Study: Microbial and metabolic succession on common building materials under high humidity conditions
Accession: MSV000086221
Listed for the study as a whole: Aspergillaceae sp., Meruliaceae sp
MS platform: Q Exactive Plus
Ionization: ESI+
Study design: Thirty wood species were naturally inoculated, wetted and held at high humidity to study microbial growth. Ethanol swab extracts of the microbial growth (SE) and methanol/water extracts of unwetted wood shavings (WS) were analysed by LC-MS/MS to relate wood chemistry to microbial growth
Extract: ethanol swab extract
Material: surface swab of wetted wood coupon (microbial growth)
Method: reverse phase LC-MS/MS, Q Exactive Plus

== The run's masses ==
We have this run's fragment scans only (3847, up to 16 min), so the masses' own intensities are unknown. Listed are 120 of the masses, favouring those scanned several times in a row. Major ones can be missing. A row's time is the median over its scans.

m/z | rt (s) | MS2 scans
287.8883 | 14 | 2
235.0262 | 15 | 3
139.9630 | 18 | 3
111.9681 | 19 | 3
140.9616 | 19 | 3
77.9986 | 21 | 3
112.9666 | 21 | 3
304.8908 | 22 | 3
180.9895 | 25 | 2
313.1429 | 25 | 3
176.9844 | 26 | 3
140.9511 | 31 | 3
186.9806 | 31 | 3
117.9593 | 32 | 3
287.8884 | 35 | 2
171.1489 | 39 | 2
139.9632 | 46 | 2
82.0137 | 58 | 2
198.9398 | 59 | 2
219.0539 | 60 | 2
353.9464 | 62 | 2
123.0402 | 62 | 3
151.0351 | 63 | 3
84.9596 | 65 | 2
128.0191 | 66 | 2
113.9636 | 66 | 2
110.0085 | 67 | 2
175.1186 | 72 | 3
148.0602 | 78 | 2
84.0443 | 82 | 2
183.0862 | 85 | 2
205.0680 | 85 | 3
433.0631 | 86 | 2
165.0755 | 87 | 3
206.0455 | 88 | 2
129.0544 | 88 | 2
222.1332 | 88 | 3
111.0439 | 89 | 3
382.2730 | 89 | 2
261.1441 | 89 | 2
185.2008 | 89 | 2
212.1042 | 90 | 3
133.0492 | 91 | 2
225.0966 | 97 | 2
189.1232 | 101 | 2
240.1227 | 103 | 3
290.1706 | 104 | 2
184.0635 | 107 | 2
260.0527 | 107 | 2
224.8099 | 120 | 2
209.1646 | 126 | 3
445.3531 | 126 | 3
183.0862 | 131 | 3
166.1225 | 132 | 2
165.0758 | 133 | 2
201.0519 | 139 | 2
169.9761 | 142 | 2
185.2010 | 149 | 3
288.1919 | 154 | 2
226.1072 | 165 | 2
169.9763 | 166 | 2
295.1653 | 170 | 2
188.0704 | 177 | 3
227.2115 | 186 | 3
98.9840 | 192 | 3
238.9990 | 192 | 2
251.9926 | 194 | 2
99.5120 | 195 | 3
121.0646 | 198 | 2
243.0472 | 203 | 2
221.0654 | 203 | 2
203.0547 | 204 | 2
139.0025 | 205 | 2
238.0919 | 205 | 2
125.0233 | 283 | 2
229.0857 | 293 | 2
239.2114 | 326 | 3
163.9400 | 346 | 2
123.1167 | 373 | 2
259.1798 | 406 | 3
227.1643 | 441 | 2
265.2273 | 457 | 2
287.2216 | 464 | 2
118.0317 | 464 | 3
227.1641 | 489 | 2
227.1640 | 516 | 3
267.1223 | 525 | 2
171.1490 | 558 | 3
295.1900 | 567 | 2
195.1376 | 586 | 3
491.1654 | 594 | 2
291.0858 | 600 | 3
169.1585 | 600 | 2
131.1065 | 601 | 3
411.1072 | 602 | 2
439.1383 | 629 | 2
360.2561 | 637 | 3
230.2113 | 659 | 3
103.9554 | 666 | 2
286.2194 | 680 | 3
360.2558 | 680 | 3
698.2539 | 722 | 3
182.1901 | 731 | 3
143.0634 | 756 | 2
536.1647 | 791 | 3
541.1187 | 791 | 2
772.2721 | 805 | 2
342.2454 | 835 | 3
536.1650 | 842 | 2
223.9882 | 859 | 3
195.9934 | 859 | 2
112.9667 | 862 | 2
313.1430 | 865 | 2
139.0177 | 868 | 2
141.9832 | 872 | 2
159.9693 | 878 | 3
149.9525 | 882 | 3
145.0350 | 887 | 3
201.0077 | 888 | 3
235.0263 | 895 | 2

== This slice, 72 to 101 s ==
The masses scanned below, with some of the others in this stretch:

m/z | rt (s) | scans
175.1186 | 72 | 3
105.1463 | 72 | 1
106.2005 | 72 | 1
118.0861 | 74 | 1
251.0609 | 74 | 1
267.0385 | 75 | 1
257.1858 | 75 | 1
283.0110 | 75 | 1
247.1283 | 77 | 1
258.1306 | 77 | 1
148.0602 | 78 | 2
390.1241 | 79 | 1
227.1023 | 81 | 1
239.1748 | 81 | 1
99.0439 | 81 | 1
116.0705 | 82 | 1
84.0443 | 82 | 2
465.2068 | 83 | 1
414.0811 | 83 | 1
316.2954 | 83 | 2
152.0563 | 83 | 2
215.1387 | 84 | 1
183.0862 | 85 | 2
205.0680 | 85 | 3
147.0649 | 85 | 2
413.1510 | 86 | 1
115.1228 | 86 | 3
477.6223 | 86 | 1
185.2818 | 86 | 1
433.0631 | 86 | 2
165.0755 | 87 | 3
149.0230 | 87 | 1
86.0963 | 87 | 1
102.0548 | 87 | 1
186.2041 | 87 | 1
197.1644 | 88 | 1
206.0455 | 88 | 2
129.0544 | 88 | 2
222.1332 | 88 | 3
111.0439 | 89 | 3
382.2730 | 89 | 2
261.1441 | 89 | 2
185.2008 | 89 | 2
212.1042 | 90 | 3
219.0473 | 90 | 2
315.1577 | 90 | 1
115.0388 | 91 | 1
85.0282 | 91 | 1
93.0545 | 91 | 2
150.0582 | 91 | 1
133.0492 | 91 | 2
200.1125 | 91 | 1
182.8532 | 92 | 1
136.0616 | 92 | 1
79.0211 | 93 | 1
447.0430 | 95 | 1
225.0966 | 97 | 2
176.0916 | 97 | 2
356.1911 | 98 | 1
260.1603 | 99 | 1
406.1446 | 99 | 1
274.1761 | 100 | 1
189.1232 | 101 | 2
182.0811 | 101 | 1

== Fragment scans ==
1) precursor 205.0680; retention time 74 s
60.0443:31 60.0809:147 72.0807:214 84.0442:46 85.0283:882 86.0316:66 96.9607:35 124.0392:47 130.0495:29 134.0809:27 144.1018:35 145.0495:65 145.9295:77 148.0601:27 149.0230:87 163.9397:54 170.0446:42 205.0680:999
[M+Na]+ of C6H14O6; probably Mannitol, OCC(O)C(O)C(O)C(O)CO or a near isomer. (p = 0.72).
Chance of each structure for C6H14O6 [M+Na]+: 47% Mannitol, OCC(O)C(O)C(O)C(O)CO; 4% 2-(hydroxymethyl)pentane-1,2,3,4,5-pentol, OCC(O)C(O)C(O)(CO)CO; 3% 1,2,3-tris(methylperoxy)propane, COOCC(COOC)OOC; 46% not listed
Peak formulas, by exact mass: 205.0680 C6H14NaO6+ precursor; 145.0495 C6H9O4+; 85.0283 C4H5O2+

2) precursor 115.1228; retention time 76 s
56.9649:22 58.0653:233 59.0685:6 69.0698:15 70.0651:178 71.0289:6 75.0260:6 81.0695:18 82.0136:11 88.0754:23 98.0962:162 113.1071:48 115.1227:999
Ion formula C6H15N2+; adduct and structure open. (p = 1.00).
Peak formulas, by exact mass: 115.1227 C6H15N2+ precursor; 98.0962 C6H12N+ loss of NH3; 70.0651 C4H8N+ loss of C2H7N; 69.0698 C5H9+ loss of CH6N2; 58.0653 C3H8N+ loss of C3H7N

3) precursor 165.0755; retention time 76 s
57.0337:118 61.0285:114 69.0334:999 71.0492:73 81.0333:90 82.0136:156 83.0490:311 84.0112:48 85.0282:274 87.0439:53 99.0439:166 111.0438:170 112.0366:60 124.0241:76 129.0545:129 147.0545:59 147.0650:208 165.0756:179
Ion formula C6H13O5+; adduct and structure open. (p = 1.00). Class: Organooxygen compounds.
Peak formulas, by exact mass: 165.0756 C6H13O5+ precursor; 147.0650 C6H11O4+ loss of H2O; 129.0545 C6H9O3+ loss of 2 H2O; 111.0438 C6H7O2+ loss of 3 H2O; 99.0439 C5H7O2+; 87.0439 C4H7O2+ loss of C2H6O3; 85.0282 C4H5O2+; 83.0490 C5H7O+; 81.0333 C5H5O+; 71.0492 C4H7O+ loss of C2H6O4; 69.0334 C4H5O+; 61.0285 C2H5O2+; 57.0337 C3H5O+

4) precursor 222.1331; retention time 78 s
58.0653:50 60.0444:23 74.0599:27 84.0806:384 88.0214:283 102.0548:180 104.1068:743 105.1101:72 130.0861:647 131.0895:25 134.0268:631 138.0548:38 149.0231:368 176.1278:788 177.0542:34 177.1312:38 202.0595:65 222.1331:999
Precursor loses CH2O2 to 176.1278. Ranked ion formulas (unconfirmed): C9H20NO5+ 0.64. The first would be C9H19NO5 as [M+H]+. Under C9H20NO5+: assigned ions: 176.1278 C8H18NO3+, 138.0548 C7H8NO2+, 130.0861 C6H12NO2+, 104.1068 C5H14NO+, 102.0548 C4H8NO2+, 84.0806 C5H10N+, 58.0653 C3H8N+.

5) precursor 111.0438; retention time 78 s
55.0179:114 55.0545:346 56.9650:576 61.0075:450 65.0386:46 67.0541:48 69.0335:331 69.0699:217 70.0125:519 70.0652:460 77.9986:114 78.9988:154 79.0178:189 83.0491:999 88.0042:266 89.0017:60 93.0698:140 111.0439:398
Precursor loses CO to 83.0491, CH4O to 79.0178, C2H2O to 69.0335. Fragments with one fitting formula: 83.0491 C5H7O+, 79.0178 C5H3O+, 69.0335 C4H5O+, 55.0545 C4H7+, 55.0179 C3H3O+.

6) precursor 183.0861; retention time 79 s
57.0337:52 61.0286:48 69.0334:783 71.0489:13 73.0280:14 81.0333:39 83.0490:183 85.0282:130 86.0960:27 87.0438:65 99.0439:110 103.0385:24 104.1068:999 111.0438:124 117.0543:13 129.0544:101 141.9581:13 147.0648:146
Appears at about the same time as scan 1, and together they fit one molecule, C6H14O6, as [M+Na]+ there and [M+H]+ here. [M+H]+ of C6H14O6; probably Mannitol, OCC(O)C(O)C(O)C(O)CO or a near isomer. (p = 0.88). Class: Organooxygen compounds.
Peak formulas, by exact mass: 147.0648 C6H11O4+ loss of 2 H2O; 129.0544 C6H9O3+ loss of 3 H2O; 111.0438 C6H7O2+; 99.0439 C5H7O2+; 87.0438 C4H7O2+; 85.0282 C4H5O2+; 83.0490 C5H7O+; 69.0334 C4H5O+; 61.0286 C2H5O2+; 57.0337 C3H5O+

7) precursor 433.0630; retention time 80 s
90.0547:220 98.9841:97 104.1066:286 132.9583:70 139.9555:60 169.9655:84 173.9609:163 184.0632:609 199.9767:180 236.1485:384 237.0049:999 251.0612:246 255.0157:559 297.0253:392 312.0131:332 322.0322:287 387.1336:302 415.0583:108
Fragments with one fitting formula: 104.1066 C5H14NO+, 90.0547 C3H8NO2+. Often a marker: 104.1066 (choline); isomers are possible. Ranked ion formulas (unconfirmed): C18H17N4O5S2+ 0.33.

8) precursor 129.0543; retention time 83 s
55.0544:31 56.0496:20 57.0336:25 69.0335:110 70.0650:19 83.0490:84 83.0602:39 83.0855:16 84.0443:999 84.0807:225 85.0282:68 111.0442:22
Precursor loses C2H4O2 to 69.0335. Fragments with one fitting formula: 85.0282 C4H5O2+, 84.0443 C4H6NO+, 83.0490 C5H7O+, 69.0335 C4H5O+. Often a marker: 84.0443 (glutamate or glutamine fragment); isomers are possible.

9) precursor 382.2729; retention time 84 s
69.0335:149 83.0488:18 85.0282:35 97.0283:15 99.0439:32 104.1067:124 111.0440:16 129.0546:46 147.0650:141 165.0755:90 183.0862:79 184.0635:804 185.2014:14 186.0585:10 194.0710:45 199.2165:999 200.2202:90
Fragments with one fitting formula: 165.0755 C6H13O5+, 147.0650 C6H11O4+, 104.1067 C5H14NO+, 69.0335 C4H5O+.

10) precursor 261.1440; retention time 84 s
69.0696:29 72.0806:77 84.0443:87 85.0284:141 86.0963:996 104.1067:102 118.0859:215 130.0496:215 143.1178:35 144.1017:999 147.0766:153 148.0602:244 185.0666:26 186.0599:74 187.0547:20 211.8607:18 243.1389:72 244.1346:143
Tentatively Leu-Glu, CC(C)CC(N)C(=O)NC(CCC(=O)O)C(=O)O or a related isomer (C11H20N2O5, [M+H]+). (p = 0.58). Class: Carboxylic acids and derivatives.
Peak formulas, by exact mass: 148.0602 C5H10NO4+; 147.0766 C5H11N2O3+; 144.1017 C7H14NO2+; 130.0496 C5H8NO3+; 118.0859 C5H12NO2+; 104.1067 C5H14NO+; 86.0963 C5H12N+; 85.0284 C4H5O2+; 84.0443 C4H6NO+; 72.0806 C4H10N+

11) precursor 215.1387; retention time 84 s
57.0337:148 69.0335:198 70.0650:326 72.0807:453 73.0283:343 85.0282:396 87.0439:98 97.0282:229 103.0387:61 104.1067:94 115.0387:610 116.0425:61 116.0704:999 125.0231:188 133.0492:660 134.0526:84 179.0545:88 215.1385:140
C10H19N2O3+; most likely C10H18N2O3 as [M+H]+. No structure assigned. (p = 0.99). Class: Carboxylic acids and derivatives.
Peak formulas, by exact mass: 215.1385 C10H19N2O3+ precursor; 116.0704 C5H10NO2+ loss of C5H9NO; 115.0387 C5H7O3+; 104.1067 C5H14NO+; 103.0387 C4H7O3+; 97.0282 C5H5O2+; 87.0439 C4H7O2+; 85.0282 C4H5O2+; 73.0283 C3H5O2+; 72.0807 C4H10N+; 70.0650 C4H8N+; 69.0335 C4H5O+; 57.0337 C3H5O+

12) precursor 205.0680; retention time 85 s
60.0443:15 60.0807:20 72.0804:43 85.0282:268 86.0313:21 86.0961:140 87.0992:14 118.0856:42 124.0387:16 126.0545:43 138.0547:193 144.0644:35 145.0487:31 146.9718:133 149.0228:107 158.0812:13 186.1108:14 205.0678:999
Fragments with one fitting formula: 138.0547 C7H8NO2+, 126.0545 C6H8NO2+, 60.0443 C2H6NO+.

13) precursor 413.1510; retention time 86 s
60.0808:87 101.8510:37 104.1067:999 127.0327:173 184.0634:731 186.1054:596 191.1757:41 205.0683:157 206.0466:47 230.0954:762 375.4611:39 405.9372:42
Fragments with one fitting formula: 104.1067 C5H14NO+, 60.0808 C3H10N+. Often a marker: 104.1067 (choline); isomers are possible.

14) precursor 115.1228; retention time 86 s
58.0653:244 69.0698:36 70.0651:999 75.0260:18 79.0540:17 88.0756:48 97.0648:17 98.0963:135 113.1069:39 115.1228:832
C6H15N2+; most likely C6H14N2 as [M+H]+. No structure assigned. (p = 0.86).
Chance of each structure for C6H14N2 [M+H]+: 6% 2,5-dimethylpiperazine, CC1CNC(C)CN1; 4% 1,5-Diazacyclooctane, C1CNCCCNC1; 90% not listed
Peak formulas, by exact mass: 115.1228 C6H15N2+ precursor; 98.0963 C6H12N+ loss of NH3; 70.0651 C4H8N+ loss of C2H7N; 58.0653 C3H8N+ loss of C3H7N

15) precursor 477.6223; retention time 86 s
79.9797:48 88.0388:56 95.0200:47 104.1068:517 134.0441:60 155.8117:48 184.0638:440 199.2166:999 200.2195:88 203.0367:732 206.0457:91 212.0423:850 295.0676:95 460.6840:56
Fragments with one fitting formula: 104.1068 C5H14NO+, 88.0388 C3H6NO2+. Often a marker: 104.1068 (choline); isomers are possible.

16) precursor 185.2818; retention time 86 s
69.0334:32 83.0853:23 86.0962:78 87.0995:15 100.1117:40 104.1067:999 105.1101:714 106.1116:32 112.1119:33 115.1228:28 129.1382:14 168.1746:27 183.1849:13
Unassigned.

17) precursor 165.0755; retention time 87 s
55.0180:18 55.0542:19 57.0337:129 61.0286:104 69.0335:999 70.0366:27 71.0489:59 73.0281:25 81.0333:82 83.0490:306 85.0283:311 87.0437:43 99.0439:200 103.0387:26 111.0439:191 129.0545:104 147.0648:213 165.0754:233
Ion formula C6H13O5+; adduct and structure open. (p = 1.00). Class: Organooxygen compounds.
Peak formulas, by exact mass: 165.0754 C6H13O5+ precursor; 147.0648 C6H11O4+ loss of H2O; 129.0545 C6H9O3+ loss of 2 H2O; 111.0439 C6H7O2+ loss of 3 H2O; 99.0439 C5H7O2+; 87.0437 C4H7O2+ loss of C2H6O3; 85.0283 C4H5O2+; 83.0490 C5H7O+; 81.0333 C5H5O+; 71.0489 C4H7O+ loss of C2H6O4; 69.0335 C4H5O+; 61.0286 C2H5O2+; 57.0337 C3H5O+

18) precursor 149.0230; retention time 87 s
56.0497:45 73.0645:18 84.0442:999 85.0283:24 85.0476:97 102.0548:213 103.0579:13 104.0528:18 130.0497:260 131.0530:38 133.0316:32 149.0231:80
Tentative composition C8H5O3+. Some main peaks are unassigned, so the spectrum may be mixed.

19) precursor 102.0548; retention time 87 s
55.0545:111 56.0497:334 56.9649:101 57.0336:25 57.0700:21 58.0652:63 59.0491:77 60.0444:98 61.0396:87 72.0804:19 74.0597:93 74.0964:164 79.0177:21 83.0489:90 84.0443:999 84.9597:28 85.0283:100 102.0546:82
Ion formula C4H8NO2+; adduct and structure open. May be an in-source fragment. (p = 1.00).
Peak formulas, by exact mass: 102.0546 C4H8NO2+ precursor; 85.0283 C4H5O2+ loss of NH3; 84.0443 C4H6NO+ loss of H2O; 74.0597 C3H8NO+ loss of CO; 60.0444 C2H6NO+ loss of C2H2O; 59.0491 C3H7O+ loss of HNCO; 58.0652 C3H8N+ loss of CO2; 56.0497 C3H6N+ loss of CH2O2

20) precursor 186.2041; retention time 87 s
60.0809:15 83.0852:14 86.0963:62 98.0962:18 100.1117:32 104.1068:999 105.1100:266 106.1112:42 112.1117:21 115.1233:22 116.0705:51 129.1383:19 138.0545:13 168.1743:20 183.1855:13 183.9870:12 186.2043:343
No confident match or formula.

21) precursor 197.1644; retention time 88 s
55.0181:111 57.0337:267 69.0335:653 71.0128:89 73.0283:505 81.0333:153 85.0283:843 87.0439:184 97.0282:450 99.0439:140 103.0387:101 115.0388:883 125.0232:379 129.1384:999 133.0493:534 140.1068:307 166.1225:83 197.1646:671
C11H21N2O+; most likely C11H20N2O as [M+H]+. No structure assigned. Some main peaks are unassigned, so the spectrum may be mixed.

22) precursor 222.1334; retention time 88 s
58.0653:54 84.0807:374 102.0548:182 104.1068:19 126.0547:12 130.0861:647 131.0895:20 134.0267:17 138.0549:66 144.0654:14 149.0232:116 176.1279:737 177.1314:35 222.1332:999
C9H20NO5+ fits the precursor's mass; [M+H]+ of C9H19NO5. Structure not assigned.
Peak formulas, by exact mass: 222.1332 C9H20NO5+ precursor; 176.1279 C8H18NO3+ loss of CH2O2; 138.0549 C7H8NO2+; 130.0861 C6H12NO2+ loss of C3H8O3; 102.0548 C4H8NO2+; 84.0807 C5H10N+; 58.0653 C3H8N+

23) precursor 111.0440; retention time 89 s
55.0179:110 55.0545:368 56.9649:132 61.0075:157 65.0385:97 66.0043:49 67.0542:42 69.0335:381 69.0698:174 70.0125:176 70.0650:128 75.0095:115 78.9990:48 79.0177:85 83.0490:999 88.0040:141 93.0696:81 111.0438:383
Precursor loses CO to 83.0490, C2H2O to 69.0335. Fragments with one fitting formula: 83.0490 C5H7O+, 79.0177 C5H3O+, 69.0335 C4H5O+, 65.0385 C5H5+, 55.0545 C4H7+, 55.0179 C3H3O+.

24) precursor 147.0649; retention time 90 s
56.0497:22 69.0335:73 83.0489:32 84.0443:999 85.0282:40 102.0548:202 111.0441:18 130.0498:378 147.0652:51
Tentative composition C6H11O4+. May be an in-source fragment. Some main peaks are unassigned, so the spectrum may be mixed.

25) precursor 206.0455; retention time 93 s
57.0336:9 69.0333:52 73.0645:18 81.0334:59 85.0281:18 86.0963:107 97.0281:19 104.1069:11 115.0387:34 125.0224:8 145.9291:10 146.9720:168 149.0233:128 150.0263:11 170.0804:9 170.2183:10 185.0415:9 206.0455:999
Likely choline sulfate, C[N+](C)(C)CCOS(=O)(=O)[O-] (C5H13NO4S, [M+Na]+). (p = 0.72). Class: Organic sulfuric acids and derivatives.
Chance of each structure for C5H13NO4S [M+Na]+: 72% choline sulfate, C[N+](C)(C)CCOS(=O)(=O)[O-]; 28% not listed
Peak formulas, by exact mass: 206.0455 C5H13NNaO4S+ precursor; 146.9720 C2H4NaO4S+ loss of C3H9N; 115.0387 C5H7O3+; 97.0281 C5H5O2+; 86.0963 C5H12N+; 85.0281 C4H5O2+; 81.0334 C5H5O+; 73.0645 C4H9O+; 69.0333 C4H5O+; 57.0336 C3H5O+

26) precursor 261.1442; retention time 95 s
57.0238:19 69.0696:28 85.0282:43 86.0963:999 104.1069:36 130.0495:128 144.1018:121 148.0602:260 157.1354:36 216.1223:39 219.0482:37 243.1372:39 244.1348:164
[M+H]+ of C11H20N2O5; probably Leu-Glu, CC(C)CC(N)C(=O)NC(CCC(=O)O)C(=O)O or a near isomer. (p = 0.84). Class: Carboxylic acids and derivatives.
Peak formulas, by exact mass: 148.0602 C5H10NO4+; 144.1018 C7H14NO2+; 130.0495 C5H8NO3+; 86.0963 C5H12N+; 85.0282 C4H5O2+

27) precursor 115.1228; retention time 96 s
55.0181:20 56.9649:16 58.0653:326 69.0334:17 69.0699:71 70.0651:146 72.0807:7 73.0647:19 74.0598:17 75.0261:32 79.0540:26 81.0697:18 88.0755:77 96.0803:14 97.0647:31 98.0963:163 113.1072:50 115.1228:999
Ion formula C6H15N2+; adduct and structure open. (p = 1.00).
Peak formulas, by exact mass: 115.1228 C6H15N2+ precursor; 98.0963 C6H12N+ loss of NH3; 70.0651 C4H8N+ loss of C2H7N; 69.0699 C5H9+ loss of CH6N2; 58.0653 C3H8N+ loss of C3H7N

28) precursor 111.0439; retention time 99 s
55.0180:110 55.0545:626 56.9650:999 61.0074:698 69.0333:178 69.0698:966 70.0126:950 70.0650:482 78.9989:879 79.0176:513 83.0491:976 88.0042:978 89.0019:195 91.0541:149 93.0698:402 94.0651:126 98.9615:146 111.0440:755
Precursor loses CO to 83.0491, CH4O to 79.0176, C2H2O to 69.0333. Fragments with one fitting formula: 83.0491 C5H7O+, 79.0176 C5H3O+, 69.0333 C4H5O+, 55.0545 C4H7+, 55.0180 C3H3O+.

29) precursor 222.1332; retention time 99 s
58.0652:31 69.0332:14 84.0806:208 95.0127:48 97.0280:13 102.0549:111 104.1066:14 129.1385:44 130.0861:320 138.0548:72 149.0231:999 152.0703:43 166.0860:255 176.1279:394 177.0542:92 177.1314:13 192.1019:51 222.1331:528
Precursor loses CH2O2 to 176.1279. Fragments with one fitting formula: 130.0861 C6H12NO2+, 102.0549 C4H8NO2+, 84.0806 C5H10N+. Often a marker: 84.0806 (lysine or pipecolate immonium); isomers are possible.

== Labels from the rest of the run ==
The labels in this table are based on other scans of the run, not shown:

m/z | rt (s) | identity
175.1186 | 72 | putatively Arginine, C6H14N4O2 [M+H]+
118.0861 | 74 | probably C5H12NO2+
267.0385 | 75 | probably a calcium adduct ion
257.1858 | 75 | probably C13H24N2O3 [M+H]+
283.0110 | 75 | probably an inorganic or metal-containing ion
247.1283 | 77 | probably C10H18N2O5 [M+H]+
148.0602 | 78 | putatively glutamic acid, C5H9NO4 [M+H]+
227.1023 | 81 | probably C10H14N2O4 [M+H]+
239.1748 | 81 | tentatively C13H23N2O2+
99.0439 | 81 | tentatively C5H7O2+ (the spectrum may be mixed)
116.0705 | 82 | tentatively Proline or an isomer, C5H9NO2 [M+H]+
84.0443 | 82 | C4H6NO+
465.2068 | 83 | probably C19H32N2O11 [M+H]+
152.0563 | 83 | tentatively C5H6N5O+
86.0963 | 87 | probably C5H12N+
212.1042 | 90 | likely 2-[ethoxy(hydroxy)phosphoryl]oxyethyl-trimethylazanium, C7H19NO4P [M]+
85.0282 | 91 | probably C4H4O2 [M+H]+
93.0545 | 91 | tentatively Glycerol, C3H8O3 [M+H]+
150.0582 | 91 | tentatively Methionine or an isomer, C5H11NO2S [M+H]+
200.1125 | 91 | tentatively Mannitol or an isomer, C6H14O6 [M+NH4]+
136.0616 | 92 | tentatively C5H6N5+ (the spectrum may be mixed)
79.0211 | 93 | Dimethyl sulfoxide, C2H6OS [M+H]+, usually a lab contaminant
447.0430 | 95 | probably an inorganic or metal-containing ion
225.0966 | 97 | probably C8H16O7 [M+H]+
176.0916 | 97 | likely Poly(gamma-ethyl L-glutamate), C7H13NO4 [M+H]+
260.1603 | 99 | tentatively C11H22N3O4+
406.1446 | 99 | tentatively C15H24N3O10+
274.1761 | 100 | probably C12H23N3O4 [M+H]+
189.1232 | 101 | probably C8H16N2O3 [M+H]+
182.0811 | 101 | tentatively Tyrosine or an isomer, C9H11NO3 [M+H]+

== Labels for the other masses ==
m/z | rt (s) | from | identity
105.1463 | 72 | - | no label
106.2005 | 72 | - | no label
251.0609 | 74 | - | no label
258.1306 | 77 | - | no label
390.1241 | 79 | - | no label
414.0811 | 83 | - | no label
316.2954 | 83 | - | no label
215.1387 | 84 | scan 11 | probably C10H18N2O3 [M+H]+
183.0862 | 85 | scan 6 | likely Mannitol or an isomer, C6H14O6 [M+H]+
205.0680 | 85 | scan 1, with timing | probably [M+Na]+ of the molecule that gives 183.0862 (likely Mannitol or an isomer)
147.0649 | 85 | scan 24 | tentatively C6H11O4+ (the spectrum may be mixed)
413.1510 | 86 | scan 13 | no label
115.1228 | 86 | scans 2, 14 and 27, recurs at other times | probably C6H14N2 [M+H]+ (perhaps background, or a peak's tail)
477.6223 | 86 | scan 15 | no label
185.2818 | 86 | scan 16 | no label
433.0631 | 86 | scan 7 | no label
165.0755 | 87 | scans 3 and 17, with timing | probably [M+H-H2O]+ of the molecule that gives 183.0862 (likely Mannitol or an isomer)
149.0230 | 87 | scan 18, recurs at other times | tentatively C8H5O3+ (the spectrum may be mixed) (perhaps background, or a peak's tail)
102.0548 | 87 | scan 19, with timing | probably [M+NH4]+ of the molecule that gives 85.0282 (C4H4O2)
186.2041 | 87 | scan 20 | no label
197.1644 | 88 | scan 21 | probably C11H20N2O [M+H]+ (the spectrum may be mixed)
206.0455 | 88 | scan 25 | likely choline sulfate, C5H13NO4S [M+Na]+
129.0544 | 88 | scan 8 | no label
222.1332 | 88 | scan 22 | probably C9H19NO5 [M+H]+
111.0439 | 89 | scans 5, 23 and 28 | no label
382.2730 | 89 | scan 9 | no label
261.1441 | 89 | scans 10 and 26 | likely Leu-Glu or an isomer, C11H20N2O5 [M+H]+
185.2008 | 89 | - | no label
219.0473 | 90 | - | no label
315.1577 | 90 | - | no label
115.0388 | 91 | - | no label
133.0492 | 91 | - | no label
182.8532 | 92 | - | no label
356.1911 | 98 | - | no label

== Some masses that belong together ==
- At 85 s, 3 masses probably come from one molecule, likely Mannitol or an isomer (C6H14O6): 183.0862 [M+H]+, 205.0680 [M+Na]+ and 165.0755 [M+H-H2O]+.
- At 91 s, 2 masses probably come from one molecule, C4H4O2: 85.0282 [M+H]+ and 102.0548 [M+NH4]+.